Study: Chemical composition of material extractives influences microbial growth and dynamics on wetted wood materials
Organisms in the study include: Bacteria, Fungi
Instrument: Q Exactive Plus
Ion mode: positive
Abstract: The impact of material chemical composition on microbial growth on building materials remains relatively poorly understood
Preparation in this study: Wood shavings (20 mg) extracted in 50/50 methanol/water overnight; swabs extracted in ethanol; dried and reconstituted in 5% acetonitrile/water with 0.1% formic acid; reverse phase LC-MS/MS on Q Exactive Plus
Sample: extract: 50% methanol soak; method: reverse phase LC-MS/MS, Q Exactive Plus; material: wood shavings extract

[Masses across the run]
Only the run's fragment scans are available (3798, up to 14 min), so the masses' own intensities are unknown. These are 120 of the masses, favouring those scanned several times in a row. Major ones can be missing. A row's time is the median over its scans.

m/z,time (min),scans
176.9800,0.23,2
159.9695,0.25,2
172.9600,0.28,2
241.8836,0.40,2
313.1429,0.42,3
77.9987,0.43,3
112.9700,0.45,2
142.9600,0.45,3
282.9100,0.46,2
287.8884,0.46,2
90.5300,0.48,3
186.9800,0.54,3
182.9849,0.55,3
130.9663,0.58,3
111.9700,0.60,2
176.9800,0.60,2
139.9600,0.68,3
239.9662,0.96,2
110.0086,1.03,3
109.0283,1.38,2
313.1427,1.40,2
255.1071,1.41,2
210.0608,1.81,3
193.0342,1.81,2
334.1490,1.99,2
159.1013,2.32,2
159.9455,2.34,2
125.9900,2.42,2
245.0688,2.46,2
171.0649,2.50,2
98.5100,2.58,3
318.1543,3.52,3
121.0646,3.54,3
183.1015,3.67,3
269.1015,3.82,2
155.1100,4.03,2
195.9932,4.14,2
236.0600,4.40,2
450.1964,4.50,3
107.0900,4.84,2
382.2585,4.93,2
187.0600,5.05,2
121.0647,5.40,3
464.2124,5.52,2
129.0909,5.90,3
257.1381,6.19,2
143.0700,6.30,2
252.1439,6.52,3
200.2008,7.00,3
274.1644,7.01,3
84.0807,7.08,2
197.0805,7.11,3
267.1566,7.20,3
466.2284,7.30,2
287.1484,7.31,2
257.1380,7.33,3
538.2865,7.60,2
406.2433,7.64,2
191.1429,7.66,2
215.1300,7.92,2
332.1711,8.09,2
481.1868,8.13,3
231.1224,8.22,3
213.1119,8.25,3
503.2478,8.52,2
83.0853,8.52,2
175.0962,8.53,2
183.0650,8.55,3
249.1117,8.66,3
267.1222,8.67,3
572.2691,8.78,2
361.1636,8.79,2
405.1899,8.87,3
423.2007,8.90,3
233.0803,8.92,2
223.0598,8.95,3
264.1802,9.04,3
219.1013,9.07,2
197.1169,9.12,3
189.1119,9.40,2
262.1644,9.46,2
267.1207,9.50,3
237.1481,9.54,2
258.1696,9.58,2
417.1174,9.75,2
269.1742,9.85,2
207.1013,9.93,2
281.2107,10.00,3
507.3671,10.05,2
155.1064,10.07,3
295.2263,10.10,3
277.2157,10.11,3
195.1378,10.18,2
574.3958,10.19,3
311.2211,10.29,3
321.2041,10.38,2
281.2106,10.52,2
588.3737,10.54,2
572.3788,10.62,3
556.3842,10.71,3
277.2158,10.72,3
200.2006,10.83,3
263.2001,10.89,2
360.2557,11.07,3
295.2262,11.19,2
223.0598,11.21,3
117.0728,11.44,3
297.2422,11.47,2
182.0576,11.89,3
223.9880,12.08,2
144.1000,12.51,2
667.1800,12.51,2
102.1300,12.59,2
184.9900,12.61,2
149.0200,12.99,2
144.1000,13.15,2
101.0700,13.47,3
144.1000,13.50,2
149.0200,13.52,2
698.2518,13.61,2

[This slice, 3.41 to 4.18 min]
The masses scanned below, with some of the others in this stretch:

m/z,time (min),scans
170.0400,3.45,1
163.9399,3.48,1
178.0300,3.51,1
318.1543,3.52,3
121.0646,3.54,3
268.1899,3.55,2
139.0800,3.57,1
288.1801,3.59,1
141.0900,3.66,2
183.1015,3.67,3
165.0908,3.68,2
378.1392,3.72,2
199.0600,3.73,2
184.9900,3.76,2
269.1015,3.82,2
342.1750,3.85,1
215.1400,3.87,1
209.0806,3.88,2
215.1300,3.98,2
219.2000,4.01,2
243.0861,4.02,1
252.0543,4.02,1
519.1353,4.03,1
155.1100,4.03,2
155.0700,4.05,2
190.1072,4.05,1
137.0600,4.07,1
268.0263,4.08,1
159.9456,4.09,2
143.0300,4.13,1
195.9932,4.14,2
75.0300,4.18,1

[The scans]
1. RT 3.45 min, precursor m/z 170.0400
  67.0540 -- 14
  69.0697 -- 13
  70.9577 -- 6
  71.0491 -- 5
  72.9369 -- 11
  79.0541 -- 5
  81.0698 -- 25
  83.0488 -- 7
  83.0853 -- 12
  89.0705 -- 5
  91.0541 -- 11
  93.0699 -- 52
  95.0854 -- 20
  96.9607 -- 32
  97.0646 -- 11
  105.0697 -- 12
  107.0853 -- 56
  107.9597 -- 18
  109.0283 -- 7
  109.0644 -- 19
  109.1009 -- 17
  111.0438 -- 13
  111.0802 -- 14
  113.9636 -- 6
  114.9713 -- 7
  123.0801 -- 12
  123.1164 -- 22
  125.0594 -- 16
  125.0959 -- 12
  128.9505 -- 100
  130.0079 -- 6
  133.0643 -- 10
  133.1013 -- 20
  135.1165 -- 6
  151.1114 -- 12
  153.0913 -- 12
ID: Fragments with one fitting formula: 125.0594 C7H9O2+, 111.0438 C6H7O2+, 109.0283 C6H5O2+, 105.0697 C8H9+, 97.0646 C6H9O+, 93.0699 C7H9+, 91.0541 C7H7+, 79.0541 C6H7+, 67.0540 C5H7+.

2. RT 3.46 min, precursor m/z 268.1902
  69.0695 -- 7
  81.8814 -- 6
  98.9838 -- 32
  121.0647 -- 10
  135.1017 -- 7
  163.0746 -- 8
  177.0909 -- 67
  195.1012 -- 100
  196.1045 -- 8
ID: Ion formula C15H26NO3+; adduct and structure open.
Peak formulas, by exact mass: 69.0695 = C5H9+ loss of C10H17NO3; 121.0647 = C8H9O+ loss of C7H17NO2; 135.1017 = C6H15O3+ loss of C9H11N; 195.1012 = C11H15O3+ loss of C4H11N

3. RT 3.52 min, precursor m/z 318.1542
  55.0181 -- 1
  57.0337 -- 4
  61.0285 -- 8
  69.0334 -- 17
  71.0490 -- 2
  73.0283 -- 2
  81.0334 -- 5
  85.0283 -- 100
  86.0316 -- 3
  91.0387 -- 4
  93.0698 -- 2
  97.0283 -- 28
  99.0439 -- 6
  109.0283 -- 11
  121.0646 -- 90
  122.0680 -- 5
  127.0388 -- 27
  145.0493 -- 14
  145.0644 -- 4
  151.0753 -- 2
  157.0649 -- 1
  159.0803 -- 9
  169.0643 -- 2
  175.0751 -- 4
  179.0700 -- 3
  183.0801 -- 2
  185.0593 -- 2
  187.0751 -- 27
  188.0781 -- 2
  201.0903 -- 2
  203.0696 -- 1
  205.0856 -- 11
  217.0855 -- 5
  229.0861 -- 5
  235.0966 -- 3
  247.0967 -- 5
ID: C14H20O7, seen as [M+NH4]+. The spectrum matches Salidroside, OCC1OC(OCCc2ccc(O)cc2)C(O)C(O)C1O (MSI level 2). The spectrum does not separate it from 2-[4-(2-hydroxyethyl)phenoxy]-6-(hydroxymethyl)oxane-3,4,5-triol (OCCc1ccc(OC2OC(CO)C(O)C(O)C2O)cc1).
Peak formulas, by exact mass: 55.0181 = C3H3O+; 57.0337 = C3H5O+; 61.0285 = C2H5O2+; 69.0334 = C4H5O+; 71.0490 = C4H7O+; 73.0283 = C3H5O2+; 81.0334 = C5H5O+; 85.0283 = C4H5O2+; 91.0387 = C3H7O3+; 97.0283 = C5H5O2+; 99.0439 = C5H7O2+; 109.0283 = C6H5O2+; 121.0646 = C8H9O+ loss of C6H15NO6; 127.0388 = C6H7O3+ loss of C8H17NO4; 145.0493 = C6H9O4+ loss of C8H15NO3; 151.0753 = C9H11O2+ loss of C5H13NO5; 157.0649 = C11H9O+; 159.0803 = C11H11O+; 169.0643 = C12H9O+; 175.0751 = C11H11O2+; 183.0801 = C13H11O+; 185.0593 = C12H9O2+; 187.0751 = C12H11O2+; 201.0903 = C13H13O2+; 205.0856 = C12H13O3+; 217.0855 = C13H13O3+; 229.0861 = C14H13O3+; 235.0966 = C13H15O4+; 247.0967 = C14H15O4+

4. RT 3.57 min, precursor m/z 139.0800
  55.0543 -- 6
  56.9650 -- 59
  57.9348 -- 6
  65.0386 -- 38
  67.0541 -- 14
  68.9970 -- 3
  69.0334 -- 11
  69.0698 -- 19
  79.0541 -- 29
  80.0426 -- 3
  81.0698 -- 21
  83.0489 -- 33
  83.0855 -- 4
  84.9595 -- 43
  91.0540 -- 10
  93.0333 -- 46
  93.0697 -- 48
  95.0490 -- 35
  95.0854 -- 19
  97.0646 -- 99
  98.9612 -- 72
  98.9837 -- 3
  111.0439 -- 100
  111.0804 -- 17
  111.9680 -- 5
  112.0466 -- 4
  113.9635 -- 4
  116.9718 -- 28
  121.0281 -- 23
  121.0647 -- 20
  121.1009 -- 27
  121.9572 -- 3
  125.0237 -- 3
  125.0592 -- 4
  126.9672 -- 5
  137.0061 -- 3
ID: Not annotated.

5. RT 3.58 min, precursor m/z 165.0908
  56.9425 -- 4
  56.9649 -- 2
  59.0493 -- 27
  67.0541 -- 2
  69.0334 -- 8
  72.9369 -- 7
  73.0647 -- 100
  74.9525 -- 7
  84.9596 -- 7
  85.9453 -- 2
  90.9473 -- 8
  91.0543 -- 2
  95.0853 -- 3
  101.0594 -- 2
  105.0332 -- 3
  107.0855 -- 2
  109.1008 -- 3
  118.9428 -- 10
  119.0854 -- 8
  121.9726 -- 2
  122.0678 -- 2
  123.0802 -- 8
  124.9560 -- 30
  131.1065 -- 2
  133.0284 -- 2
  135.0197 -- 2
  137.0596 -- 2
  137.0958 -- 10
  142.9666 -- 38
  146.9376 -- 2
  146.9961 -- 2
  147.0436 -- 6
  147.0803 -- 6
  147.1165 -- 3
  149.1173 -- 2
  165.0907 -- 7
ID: Ion formula C10H13O2+; adduct and structure open.
Peak formulas, by exact mass: 59.0493 = C3H7O+ loss of C7H6O; 69.0334 = C4H5O+ loss of C6H8O; 73.0647 = C4H9O+ loss of C6H4O; 119.0854 = C9H11+ loss of CH2O2; 123.0802 = C8H11O+ loss of C2H2O; 137.0958 = C9H13O+ loss of CO; 147.0803 = C10H11O+ loss of H2O; 165.0907 = C10H13O2+ (precursor)

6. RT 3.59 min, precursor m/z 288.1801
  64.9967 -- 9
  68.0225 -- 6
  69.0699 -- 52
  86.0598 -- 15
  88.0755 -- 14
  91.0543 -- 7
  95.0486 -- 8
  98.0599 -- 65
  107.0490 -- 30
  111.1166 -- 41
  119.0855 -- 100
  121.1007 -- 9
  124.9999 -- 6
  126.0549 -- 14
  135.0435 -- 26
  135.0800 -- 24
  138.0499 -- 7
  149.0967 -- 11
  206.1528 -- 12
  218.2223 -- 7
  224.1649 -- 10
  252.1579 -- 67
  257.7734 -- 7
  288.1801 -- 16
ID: Ion formula C14H26NO5+; adduct and structure open.
Peak formulas, by exact mass: 69.0699 = C5H9+; 86.0598 = C4H8NO+; 88.0755 = C4H10NO+; 91.0543 = C7H7+; 95.0486 = C6H7O+ loss of C8H19NO4; 98.0599 = C5H8NO+ loss of C9H18O4; 107.0490 = C7H7O+; 111.1166 = C8H15+ loss of C6H11NO5; 119.0855 = C9H11+; 121.1007 = C9H13+ loss of C5H13NO5; 126.0549 = C6H8NO2+ loss of C8H18O3; 135.0435 = C8H7O2+; 135.0800 = C9H11O+; 149.0967 = C10H13O+; 206.1528 = C13H20NO+; 224.1649 = C13H22NO2+ loss of CH2O2 + H2O; 252.1579 = C14H22NO3+ loss of 2 H2O; 288.1801 = C14H26NO5+ (precursor)

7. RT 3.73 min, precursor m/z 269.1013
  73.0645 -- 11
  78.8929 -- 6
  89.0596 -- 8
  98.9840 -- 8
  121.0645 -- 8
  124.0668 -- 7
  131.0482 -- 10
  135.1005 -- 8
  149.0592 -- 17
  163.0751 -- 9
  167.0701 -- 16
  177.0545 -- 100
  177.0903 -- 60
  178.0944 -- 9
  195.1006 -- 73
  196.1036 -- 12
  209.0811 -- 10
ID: Ion C13H17O6+, likely [M+H]+ of C13H16O6; structure open.
Peak formulas, by exact mass: 73.0645 = C4H9O+ loss of C9H8O5; 89.0596 = C4H9O2+ loss of C9H8O4; 121.0645 = C8H9O+ loss of C5H8O5; 131.0482 = C9H7O+ loss of C4H10O5; 149.0592 = C9H9O2+ loss of C4H8O4; 163.0751 = C10H11O2+ loss of C3H6O4; 167.0701 = C9H11O3+ loss of C4H6O3; 177.0545 = C10H9O3+ loss of C3H8O3; 177.0903 = C11H13O2+ loss of C2H4O4; 195.1006 = C11H15O3+ loss of C2H2O3; 209.0811 = C11H13O4+ loss of C2H4O2
Chance of each structure for C13H16O6 [M+H]+: genipin 10-acetate, COC(=O)C1=COC(O)C2C(COC(C)=O)=CCC12: 10%; COC(=O)C1=COC(OC(C)=O)C2C(C=O)CCC12: 9%; none of these: 81%

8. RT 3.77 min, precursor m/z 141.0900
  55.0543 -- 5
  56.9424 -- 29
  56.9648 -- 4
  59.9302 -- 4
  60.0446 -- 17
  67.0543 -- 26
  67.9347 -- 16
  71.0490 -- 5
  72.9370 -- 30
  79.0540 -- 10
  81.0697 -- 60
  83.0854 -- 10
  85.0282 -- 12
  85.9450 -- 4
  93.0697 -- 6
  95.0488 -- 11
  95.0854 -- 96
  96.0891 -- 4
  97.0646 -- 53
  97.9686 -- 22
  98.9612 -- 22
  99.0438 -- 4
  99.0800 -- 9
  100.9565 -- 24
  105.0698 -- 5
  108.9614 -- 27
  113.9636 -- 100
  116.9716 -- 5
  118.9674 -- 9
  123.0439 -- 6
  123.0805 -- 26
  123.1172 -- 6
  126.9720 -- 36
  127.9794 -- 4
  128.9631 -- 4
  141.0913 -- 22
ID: Ion C8H13O2+, likely [M+H]+ of C8H12O2; structure open.

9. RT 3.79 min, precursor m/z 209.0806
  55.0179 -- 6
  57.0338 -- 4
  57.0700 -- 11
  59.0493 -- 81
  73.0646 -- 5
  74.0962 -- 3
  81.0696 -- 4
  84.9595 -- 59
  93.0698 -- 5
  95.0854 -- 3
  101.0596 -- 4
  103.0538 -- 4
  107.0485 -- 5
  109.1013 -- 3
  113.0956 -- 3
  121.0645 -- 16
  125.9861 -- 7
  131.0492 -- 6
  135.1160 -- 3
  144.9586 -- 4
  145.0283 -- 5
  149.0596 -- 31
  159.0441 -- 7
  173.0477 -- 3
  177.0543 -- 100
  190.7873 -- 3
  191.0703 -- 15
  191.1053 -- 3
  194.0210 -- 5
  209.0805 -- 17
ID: Ion formula C11H13O4+; adduct and structure open.
Peak formulas, by exact mass: 55.0179 = C3H3O+ loss of C8H10O3; 57.0700 = C4H9+ loss of C7H4O4; 59.0493 = C3H7O+ loss of C8H6O3; 73.0646 = C4H9O+ loss of C7H4O3; 93.0698 = C7H9+ loss of C4H4O4; 107.0485 = C7H7O+ loss of C4H6O3; 121.0645 = C8H9O+ loss of C3H4O3; 131.0492 = C9H7O+ loss of C2H6O3; 145.0283 = C9H5O2+; 149.0596 = C9H9O2+ loss of C2H4O2; 159.0441 = C10H7O2+; 177.0543 = C10H9O3+ loss of CH4O; 191.0703 = C11H11O3+ loss of H2O; 209.0805 = C11H13O4+ (precursor)
Chance of each structure for C11H12O4 [M+H]+: Sinapaldehyde, COc1cc(C=CC=O)cc(OC)c1O: 19%; Methyl ferulate, COC(=O)C=Cc1ccc(O)c(OC)c1: 6%; none of these: 75%

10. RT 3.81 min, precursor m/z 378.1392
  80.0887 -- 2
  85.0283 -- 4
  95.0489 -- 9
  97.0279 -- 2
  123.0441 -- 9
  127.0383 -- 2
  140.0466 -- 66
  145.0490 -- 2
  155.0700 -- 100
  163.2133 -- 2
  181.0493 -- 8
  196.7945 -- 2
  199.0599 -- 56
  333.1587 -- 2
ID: Glucosyringic acid, COc1cc(C(=O)O)cc(OC)c1OC1OC(CO)C(O)C(O)C1O or a close isomer (C15H20O10, [M+NH4]+).
Peak formulas, by exact mass: 95.0489 = C6H7O+; 123.0441 = C7H7O2+; 140.0466 = C7H8O3+•; 155.0700 = C8H11O3+; 181.0493 = C9H9O4+ loss of C6H15NO6; 199.0599 = C9H11O5+ loss of C6H13NO5
Chance of each structure for C15H20O10 [M+NH4]+: Glucosyringic acid, COc1cc(C(=O)O)cc(OC)c1OC1OC(CO)C(O)C(O)C1O: 40%; Benzoic acid + 1O, 2MeO, O-Hex, COc1cc(C(=O)OC2OC(CO)C(O)C(O)C2O)cc(OC)c1O: 12%; none of these: 48%

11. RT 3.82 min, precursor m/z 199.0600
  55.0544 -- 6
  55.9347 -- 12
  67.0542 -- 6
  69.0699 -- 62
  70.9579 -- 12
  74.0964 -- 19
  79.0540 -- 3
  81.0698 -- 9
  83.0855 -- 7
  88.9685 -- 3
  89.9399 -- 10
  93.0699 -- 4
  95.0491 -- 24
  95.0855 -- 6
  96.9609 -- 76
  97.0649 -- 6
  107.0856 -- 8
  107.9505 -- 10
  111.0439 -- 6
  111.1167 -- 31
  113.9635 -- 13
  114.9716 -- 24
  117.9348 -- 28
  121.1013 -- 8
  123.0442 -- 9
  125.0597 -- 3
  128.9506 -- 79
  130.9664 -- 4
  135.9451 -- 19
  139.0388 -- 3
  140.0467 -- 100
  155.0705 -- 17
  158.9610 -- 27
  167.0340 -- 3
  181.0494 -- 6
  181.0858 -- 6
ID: Ion C9H11O5+, likely [M+H]+ of C9H10O5; structure open. Some main peaks are unassigned, so the spectrum may be mixed.

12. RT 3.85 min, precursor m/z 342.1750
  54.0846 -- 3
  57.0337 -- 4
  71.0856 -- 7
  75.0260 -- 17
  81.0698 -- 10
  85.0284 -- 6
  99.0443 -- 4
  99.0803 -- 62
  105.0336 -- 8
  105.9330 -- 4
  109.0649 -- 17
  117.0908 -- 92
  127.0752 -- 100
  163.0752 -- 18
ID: Ion C13H28NO9+, likely [M+NH4]+ of C13H24O9; structure open.
Peak formulas, by exact mass: 57.0337 = C3H5O+; 71.0856 = C5H11+; 81.0698 = C6H9+; 85.0284 = C4H5O2+; 99.0803 = C6H11O+; 105.0336 = C7H5O+; 109.0649 = C7H9O+; 117.0908 = C6H13O2+; 127.0752 = C7H11O2+; 163.0752 = C10H11O2+

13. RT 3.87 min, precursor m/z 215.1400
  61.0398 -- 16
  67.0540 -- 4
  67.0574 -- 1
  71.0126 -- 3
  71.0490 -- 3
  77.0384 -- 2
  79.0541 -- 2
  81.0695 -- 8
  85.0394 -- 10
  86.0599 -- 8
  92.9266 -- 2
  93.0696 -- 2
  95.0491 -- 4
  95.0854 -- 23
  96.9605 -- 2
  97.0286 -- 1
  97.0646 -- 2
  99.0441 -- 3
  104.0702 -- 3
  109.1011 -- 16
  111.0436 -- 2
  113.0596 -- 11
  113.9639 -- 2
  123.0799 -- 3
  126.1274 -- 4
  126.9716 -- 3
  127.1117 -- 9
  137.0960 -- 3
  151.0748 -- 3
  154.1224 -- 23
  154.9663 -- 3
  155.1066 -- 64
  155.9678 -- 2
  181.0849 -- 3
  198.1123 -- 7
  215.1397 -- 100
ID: [M+H]+ of C10H18N2O3; best candidate, uncertain: Dethiobiotin, CC1NC(=O)NC1CCCCCC(=O)O.
Peak formulas, by exact mass: 67.0540 = C5H7+ loss of C5H12N2O3; 71.0490 = C4H7O+ loss of C6H12N2O2; 81.0695 = C6H9+ loss of C4H10N2O3; 85.0394 = C3H5N2O+ loss of C7H14O2; 86.0599 = C4H8NO+ loss of C6H11NO2; 95.0491 = C6H7O+ loss of C4H12N2O2; 95.0854 = C7H11+ loss of C3H8N2O3; 99.0441 = C5H7O2+ loss of C5H12N2O; 104.0702 = C4H10NO2+ loss of C6H9NO; 109.1011 = C8H13+ loss of C2H6N2O3; 113.0596 = C6H9O2+ loss of C4H10N2O; 123.0799 = C8H11O+ loss of C2H8N2O2; 126.1274 = C8H16N+ loss of C2H3NO3; 127.1117 = C8H15O+ loss of C2H4N2O2; 137.0960 = C9H13O+ loss of CH6N2O2; 154.1224 = C9H16NO+ loss of CH3NO2; 155.1066 = C9H15O2+ loss of CH4N2O; 198.1123 = C10H16NO3+ loss of NH3; 215.1397 = C10H19N2O3+ (precursor)
Chance of each structure for C10H18N2O3 [M+H]+: Dethiobiotin, CC1NC(=O)NC1CCCCCC(=O)O: 57%; none of these: 43%

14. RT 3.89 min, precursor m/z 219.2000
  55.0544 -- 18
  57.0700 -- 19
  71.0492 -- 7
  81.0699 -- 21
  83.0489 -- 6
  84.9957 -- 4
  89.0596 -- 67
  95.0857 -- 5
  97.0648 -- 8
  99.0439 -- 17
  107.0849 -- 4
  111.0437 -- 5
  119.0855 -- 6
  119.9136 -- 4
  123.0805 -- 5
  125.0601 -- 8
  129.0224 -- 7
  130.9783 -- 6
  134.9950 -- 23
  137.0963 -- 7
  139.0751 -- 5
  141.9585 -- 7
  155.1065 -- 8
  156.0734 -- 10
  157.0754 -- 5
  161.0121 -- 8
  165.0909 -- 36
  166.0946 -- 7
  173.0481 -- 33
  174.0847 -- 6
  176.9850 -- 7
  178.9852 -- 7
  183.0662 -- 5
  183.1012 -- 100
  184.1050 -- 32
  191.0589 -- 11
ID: No annotation.

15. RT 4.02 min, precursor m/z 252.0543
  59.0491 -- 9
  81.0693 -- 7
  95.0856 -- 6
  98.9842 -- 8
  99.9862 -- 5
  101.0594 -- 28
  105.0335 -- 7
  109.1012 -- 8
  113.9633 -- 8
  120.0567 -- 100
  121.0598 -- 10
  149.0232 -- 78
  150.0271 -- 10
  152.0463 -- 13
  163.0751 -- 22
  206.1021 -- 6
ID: Fragments with one fitting formula: 95.0856 C7H11+, 81.0693 C6H9+, 59.0491 C3H7O+.

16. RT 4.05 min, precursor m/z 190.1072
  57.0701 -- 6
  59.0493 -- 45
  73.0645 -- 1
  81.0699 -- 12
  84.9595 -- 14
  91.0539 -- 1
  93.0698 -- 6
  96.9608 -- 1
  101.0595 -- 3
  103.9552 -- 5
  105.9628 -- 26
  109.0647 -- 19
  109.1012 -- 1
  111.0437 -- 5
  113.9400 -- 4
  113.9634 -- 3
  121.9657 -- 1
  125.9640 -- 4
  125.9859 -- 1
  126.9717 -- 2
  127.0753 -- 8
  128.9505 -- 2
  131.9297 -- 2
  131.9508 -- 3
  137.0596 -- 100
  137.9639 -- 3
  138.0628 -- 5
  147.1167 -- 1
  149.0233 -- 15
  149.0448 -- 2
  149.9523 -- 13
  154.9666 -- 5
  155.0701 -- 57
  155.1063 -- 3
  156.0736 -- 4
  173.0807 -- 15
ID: Ion C8H16NO4+, likely [M+NH4]+ of C8H12O4; structure open.
Peak formulas, by exact mass: 57.0701 = C4H9+ loss of C4H7NO4; 59.0493 = C3H7O+ loss of C5H9NO3; 81.0699 = C6H9+ loss of C2H7NO4; 93.0698 = C7H9+; 109.0647 = C7H9O+; 111.0437 = C6H7O2+; 127.0753 = C7H11O2+ loss of CH5NO2; 137.0596 = C8H9O2+ loss of 2 H2O + NH3; 155.0701 = C8H11O3+ loss of H2O + NH3; 173.0807 = C8H13O4+ loss of NH3

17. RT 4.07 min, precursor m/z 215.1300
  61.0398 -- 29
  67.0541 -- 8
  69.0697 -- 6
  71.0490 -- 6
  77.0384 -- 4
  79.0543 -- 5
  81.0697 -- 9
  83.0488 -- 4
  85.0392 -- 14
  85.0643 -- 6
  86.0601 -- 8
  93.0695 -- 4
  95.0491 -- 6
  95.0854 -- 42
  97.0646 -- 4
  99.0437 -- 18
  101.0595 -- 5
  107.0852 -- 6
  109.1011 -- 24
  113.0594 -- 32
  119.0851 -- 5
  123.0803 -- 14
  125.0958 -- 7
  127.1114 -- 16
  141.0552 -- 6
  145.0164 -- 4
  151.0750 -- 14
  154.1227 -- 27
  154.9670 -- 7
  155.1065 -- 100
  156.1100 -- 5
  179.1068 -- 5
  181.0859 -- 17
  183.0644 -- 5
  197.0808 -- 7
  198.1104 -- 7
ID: Fragments with one fitting formula: 154.1227 C9H16NO+, 141.0552 C7H9O3+, 109.1011 C8H13+, 107.0852 C8H11+, 95.0854 C7H11+, 81.0697 C6H9+, 69.0697 C5H9+, 67.0541 C5H7+.

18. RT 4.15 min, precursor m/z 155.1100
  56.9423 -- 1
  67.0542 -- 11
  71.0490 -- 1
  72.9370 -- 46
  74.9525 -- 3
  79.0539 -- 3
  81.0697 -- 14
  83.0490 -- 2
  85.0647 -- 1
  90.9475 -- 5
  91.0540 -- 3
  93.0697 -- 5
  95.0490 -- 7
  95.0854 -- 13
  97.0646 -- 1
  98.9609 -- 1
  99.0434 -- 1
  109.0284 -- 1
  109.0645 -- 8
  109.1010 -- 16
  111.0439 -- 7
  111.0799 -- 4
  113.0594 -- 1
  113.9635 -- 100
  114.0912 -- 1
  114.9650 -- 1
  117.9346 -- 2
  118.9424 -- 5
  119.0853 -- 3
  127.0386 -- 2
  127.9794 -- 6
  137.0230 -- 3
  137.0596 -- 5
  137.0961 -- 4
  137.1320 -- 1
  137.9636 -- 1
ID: Unknown.

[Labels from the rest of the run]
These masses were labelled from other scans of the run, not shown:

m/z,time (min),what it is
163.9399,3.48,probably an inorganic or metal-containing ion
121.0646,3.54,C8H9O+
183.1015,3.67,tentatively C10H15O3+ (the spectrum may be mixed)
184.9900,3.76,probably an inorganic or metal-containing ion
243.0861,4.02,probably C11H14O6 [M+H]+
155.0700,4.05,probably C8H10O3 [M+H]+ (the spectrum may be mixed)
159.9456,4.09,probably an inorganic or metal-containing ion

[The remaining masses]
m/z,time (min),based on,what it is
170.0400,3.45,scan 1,unknown
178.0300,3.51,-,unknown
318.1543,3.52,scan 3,"putatively Salidroside or an isomer, C14H20O7 [M+NH4]+"
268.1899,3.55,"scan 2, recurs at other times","C15H26NO3+ (perhaps background, or a peak's tail)"
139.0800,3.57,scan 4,unknown
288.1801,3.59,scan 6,C14H26NO5+
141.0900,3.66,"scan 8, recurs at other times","probably C8H12O2 [M+H]+ (perhaps background, or a peak's tail)"
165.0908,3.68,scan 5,C10H13O2+
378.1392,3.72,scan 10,"Glucosyringic acid or an isomer, C15H20O10 [M+NH4]+"
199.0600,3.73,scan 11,probably C9H10O5 [M+H]+ (the spectrum may be mixed)
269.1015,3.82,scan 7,probably C13H16O6 [M+H]+
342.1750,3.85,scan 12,probably C13H24O9 [M+NH4]+
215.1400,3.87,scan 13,"tentatively Dethiobiotin, C10H18N2O3 [M+H]+"
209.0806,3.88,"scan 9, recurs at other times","C11H13O4+ (perhaps background, or a peak's tail)"
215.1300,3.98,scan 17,unknown
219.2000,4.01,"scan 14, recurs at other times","unknown (perhaps background, or a peak's tail)"
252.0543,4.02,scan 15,unknown
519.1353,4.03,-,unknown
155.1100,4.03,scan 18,unknown
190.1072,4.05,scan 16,probably C8H12O4 [M+NH4]+
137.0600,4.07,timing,probably [M+H-H2O]+ of the molecule that gives 155.0700 (C8H10O3)
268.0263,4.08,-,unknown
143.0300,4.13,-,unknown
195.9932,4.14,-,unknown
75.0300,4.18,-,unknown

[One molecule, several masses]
- At 4.05 min, 2 masses probably come from one molecule, C8H10O3: 155.0700 [M+H]+ and 137.0600 [M+H-H2O]+.